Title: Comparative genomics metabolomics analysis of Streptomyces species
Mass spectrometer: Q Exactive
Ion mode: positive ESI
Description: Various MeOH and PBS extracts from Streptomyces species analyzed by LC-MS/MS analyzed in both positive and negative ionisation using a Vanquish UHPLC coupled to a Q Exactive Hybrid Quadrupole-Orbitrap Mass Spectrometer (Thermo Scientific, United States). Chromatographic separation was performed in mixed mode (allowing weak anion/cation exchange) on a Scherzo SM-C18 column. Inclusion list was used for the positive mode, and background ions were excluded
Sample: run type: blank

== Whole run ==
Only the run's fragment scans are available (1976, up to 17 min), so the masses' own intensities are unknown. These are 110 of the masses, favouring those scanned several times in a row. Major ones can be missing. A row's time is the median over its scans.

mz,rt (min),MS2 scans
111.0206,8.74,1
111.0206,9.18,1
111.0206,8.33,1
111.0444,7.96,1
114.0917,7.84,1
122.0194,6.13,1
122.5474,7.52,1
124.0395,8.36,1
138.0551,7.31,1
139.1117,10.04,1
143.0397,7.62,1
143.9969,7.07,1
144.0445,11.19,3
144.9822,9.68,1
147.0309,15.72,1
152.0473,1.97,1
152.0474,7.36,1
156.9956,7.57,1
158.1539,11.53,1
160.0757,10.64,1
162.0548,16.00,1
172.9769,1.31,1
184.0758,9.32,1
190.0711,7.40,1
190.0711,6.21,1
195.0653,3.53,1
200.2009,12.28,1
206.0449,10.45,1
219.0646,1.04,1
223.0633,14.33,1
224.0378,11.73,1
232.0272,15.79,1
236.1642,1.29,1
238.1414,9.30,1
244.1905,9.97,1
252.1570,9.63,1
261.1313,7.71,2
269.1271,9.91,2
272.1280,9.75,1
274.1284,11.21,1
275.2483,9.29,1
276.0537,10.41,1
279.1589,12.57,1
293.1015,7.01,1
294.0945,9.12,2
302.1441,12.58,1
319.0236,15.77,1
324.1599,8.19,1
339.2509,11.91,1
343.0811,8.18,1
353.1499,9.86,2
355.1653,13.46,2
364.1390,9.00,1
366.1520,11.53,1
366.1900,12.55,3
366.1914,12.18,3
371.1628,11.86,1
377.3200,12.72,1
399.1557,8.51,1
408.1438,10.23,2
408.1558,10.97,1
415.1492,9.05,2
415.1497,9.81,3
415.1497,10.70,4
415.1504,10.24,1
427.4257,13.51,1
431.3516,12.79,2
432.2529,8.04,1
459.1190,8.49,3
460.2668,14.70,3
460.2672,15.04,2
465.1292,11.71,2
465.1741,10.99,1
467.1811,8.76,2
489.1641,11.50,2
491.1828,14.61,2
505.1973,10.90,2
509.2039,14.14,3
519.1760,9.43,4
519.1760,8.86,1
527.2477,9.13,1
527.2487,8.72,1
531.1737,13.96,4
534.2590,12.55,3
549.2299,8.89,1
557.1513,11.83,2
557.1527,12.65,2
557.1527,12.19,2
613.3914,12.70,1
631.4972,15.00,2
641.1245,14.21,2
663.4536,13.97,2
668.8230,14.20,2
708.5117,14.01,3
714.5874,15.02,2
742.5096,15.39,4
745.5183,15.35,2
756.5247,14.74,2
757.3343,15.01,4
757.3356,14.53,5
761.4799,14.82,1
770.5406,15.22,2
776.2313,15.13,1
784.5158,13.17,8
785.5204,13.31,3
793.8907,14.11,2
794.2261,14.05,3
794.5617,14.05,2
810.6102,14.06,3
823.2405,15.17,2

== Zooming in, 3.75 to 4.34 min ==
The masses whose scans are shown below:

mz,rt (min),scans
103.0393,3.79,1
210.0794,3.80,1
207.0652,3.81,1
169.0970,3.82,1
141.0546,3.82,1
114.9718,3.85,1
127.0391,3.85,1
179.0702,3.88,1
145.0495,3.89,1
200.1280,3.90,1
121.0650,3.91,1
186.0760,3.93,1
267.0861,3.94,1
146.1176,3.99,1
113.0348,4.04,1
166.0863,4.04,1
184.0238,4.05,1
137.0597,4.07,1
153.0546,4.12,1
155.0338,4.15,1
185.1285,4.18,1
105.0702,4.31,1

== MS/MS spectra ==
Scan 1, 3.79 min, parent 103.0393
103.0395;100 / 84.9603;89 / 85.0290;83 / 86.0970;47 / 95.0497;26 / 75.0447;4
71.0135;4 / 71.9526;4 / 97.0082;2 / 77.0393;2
Precursor loses H2O to 85.0290. Small ions: 85.0290 C4H5O2+. Formula: undetermined. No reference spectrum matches.

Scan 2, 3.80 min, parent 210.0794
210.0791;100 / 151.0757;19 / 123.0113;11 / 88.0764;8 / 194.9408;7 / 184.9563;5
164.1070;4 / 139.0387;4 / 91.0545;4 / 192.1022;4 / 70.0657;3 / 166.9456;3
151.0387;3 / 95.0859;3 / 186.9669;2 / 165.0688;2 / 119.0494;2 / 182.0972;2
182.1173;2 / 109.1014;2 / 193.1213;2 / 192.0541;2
Best ion formula, uncertain: C7H16NO4S+.

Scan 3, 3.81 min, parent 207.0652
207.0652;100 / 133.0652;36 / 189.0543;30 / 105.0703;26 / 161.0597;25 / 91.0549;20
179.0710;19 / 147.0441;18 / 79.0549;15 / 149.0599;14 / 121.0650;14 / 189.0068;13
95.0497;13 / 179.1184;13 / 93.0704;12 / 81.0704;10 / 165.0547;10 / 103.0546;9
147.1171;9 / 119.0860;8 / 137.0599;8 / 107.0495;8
Composition C11H11O4+; not identified further.

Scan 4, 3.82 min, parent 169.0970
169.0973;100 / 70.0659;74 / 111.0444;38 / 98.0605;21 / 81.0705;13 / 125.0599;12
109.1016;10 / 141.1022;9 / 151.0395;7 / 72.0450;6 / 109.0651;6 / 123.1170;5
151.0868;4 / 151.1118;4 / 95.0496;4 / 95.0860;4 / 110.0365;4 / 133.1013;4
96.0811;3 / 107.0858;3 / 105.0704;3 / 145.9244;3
Composition C8H13N2O2+; not identified further.

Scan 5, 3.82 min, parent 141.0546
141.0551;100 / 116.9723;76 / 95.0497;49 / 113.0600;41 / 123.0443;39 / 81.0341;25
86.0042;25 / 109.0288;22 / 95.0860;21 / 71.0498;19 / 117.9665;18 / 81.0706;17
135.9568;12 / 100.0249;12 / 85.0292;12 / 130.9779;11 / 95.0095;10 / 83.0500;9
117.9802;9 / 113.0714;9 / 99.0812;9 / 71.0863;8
Precursor loses H2O to 123.0443, CO to 113.0600, CH2O2 to 95.0497, C2H4O2 to 81.0341. C7H9O3+; most likely C7H8O3 as [M+H]+. No structure assigned.

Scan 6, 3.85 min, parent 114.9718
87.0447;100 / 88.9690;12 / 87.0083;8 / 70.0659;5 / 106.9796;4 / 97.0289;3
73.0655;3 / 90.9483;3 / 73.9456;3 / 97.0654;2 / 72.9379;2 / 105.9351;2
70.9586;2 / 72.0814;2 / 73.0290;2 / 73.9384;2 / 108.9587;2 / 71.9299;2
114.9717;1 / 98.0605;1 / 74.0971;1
Reads as inorganic or metal-containing ion.

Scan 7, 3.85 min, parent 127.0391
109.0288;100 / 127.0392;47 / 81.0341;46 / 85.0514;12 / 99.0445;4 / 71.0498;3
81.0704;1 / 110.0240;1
Composition C6H7O3+; not identified further.

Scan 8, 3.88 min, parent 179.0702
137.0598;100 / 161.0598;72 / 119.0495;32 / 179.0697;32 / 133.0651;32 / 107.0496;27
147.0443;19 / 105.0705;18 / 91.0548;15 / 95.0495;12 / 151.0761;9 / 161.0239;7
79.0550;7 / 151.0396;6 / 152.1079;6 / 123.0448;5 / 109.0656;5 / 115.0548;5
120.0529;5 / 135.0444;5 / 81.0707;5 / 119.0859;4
Best ion formula, uncertain: C10H11O3+. May be an in-source fragment.

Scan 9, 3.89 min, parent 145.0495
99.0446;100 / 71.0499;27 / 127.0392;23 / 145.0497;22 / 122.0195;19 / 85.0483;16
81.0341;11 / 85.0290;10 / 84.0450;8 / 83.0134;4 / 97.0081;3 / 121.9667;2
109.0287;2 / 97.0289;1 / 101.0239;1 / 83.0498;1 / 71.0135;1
Composition C6H9O4+; not identified further.

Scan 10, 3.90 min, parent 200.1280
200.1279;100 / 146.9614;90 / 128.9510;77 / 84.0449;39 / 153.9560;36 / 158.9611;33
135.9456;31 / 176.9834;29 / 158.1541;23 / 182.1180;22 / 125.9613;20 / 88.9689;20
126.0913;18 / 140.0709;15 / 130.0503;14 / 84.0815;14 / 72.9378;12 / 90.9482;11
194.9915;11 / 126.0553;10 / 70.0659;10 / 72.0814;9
Precursor loses H2O to 182.1180. Best ion formula, uncertain: C10H18NO3+. Another ion of the same compound would help confirm this. Some main peaks are unassigned, so the spectrum may be mixed.

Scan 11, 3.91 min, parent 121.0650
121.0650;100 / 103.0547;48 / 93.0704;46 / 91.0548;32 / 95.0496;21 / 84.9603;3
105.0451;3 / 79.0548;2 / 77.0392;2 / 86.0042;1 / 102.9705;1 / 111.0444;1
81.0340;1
Composition C8H9O+; not identified further.

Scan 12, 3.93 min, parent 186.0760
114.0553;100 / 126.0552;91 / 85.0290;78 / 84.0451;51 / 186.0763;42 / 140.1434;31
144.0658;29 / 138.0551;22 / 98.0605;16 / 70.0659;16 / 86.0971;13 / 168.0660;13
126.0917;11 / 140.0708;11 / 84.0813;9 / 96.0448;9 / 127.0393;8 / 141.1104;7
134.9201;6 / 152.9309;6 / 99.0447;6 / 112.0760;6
Composition C8H12NO4+; not identified further.

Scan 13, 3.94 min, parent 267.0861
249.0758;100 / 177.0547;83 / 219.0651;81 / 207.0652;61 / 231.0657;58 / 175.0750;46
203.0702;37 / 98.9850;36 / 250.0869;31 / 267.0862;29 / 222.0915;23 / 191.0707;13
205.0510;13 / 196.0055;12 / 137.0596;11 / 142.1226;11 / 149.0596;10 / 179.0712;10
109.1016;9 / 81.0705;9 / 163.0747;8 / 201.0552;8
Composition C13H15O6+; not identified further.

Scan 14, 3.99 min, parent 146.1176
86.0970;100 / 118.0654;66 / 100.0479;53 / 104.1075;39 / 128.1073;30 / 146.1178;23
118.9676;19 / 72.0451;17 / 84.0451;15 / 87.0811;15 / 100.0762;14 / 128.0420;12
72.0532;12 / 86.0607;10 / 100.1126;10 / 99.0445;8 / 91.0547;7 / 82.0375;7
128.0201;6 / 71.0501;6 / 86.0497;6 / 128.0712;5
Composition C7H16NO2+; not identified further.

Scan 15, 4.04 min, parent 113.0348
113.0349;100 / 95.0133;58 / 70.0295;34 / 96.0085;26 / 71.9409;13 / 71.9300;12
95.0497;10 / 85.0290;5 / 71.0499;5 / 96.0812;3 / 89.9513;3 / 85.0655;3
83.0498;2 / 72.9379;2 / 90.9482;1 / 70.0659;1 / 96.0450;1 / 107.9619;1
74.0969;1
Precursor loses NH3 to 96.0085, HNCO to 70.0295. Composition C4H5N2O2+; not identified further.

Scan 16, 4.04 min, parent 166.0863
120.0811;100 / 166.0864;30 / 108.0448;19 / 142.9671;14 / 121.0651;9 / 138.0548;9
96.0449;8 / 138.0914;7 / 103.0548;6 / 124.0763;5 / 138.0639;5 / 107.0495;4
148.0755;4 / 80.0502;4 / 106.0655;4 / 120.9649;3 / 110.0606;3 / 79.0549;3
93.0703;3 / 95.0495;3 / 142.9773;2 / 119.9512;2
C9H12NO2+; most likely C9H11NO2 as [M+H]+. No structure assigned.
Structure candidates for C9H11NO2 [M+H]+, most likely first: 0.49 Phenylalanine, NC(Cc1ccccc1)C(=O)O; 0.51 not listed

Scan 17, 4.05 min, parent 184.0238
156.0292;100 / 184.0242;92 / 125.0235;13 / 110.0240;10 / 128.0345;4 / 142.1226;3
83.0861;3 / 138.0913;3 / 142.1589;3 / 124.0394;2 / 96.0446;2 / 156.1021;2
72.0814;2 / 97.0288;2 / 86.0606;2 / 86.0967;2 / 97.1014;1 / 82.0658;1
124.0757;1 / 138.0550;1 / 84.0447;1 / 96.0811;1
Precursor loses CO to 156.0292, C2H2O3 to 110.0240. C7H6NO5+; most likely C7H5NO5 as [M+H]+. No structure assigned.
Structure candidates for C7H5NO5 [M+H]+, most likely first: 0.12 Chelidamic acid, O=C(O)c1cc(=O)cc(C(=O)O)[nH]1; 0.04 6-formyloxy-4-oxo-1H-pyridine-2-carboxylic acid, O=COc1cc(=O)cc(C(=O)O)[nH]1; 0.04 Enaminomycin A, NC1=C(C(=O)O)C(=O)C2OC2C1=O; 0.80 not listed

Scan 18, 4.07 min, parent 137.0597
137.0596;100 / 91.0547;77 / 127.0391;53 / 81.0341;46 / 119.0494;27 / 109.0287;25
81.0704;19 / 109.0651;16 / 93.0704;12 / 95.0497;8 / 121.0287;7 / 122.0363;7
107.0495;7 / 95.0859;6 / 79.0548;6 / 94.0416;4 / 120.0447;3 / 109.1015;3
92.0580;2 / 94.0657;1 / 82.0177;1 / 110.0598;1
Composition C8H9O2+; not identified further.

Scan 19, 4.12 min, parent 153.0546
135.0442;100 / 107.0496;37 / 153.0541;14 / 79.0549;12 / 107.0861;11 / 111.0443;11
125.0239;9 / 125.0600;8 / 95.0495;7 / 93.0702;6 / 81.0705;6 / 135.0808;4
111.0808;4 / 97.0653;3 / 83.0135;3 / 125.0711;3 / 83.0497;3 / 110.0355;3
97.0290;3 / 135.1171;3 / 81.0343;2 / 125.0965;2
Composition C8H9O3+; not identified further.

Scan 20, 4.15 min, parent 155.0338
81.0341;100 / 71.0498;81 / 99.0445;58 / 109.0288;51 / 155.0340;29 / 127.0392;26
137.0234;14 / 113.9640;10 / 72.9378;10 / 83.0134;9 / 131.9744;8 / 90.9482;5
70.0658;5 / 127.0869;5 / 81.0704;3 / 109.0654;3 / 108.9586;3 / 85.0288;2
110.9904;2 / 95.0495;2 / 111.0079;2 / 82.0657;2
Level 3: C7H6O4 | [M+H]+ | patulin or isomer | O=C1C=C2C(=CCOC2O)O1. Class: Organoheterocyclic compounds / Pyrans.

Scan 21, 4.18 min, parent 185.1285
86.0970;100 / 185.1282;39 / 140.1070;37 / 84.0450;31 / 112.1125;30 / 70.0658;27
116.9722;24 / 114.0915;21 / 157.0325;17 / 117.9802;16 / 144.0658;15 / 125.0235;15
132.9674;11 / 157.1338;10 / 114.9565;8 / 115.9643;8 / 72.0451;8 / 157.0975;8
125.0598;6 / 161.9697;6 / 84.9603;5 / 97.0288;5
Precursor loses CH3NO to 140.1070. C9H17N2O2+; most likely C9H16N2O2 as [M+H]+. No structure assigned. Class: Carboxylic acids and derivatives.

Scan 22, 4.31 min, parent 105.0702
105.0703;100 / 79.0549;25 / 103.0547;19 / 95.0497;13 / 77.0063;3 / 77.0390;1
Composition C8H9+; not identified further.

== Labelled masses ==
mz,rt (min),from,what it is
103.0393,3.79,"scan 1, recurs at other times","unassigned (perhaps background, or a peak's tail)"
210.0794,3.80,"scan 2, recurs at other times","tentatively C7H16NO4S+ (perhaps background, or a peak's tail)"
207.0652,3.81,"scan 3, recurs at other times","C11H11O4+ (perhaps background, or a peak's tail)"
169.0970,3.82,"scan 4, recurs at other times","C8H13N2O2+ (perhaps background, or a peak's tail)"
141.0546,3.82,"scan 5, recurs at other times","probably C7H8O3 [M+H]+ (perhaps background, or a peak's tail)"
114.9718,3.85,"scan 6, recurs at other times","probably an inorganic or metal-containing ion (perhaps background, or a peak's tail)"
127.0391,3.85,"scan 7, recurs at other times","C6H7O3+ (perhaps background, or a peak's tail)"
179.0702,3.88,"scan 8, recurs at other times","tentatively C10H11O3+ (perhaps background, or a peak's tail)"
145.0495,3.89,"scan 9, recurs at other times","C6H9O4+ (perhaps background, or a peak's tail)"
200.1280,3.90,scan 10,tentatively C10H18NO3+ (the spectrum may be mixed)
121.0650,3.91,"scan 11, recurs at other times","C8H9O+ (perhaps background, or a peak's tail)"
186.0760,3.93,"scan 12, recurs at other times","C8H12NO4+ (perhaps background, or a peak's tail)"
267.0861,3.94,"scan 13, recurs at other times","C13H15O6+ (perhaps background, or a peak's tail)"
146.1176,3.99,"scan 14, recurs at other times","C7H16NO2+ (perhaps background, or a peak's tail)"
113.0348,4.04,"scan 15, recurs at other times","probably C4H5N2O2+ (perhaps background, or a peak's tail)"
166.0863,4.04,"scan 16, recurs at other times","probably C9H11NO2 [M+H]+ (perhaps background, or a peak's tail)"
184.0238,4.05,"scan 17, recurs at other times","probably C7H5NO5 [M+H]+ (perhaps background, or a peak's tail)"
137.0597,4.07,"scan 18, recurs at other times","C8H9O2+ (perhaps background, or a peak's tail)"
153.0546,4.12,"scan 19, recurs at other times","C8H9O3+ (perhaps background, or a peak's tail)"
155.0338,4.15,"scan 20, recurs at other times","tentatively patulin or an isomer, C7H6O4 [M+H]+ (perhaps background, or a peak's tail)"
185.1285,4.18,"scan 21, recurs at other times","probably C9H16N2O2 [M+H]+ (perhaps background, or a peak's tail)"
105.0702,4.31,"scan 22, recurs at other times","probably C8H9+ (perhaps background, or a peak's tail)"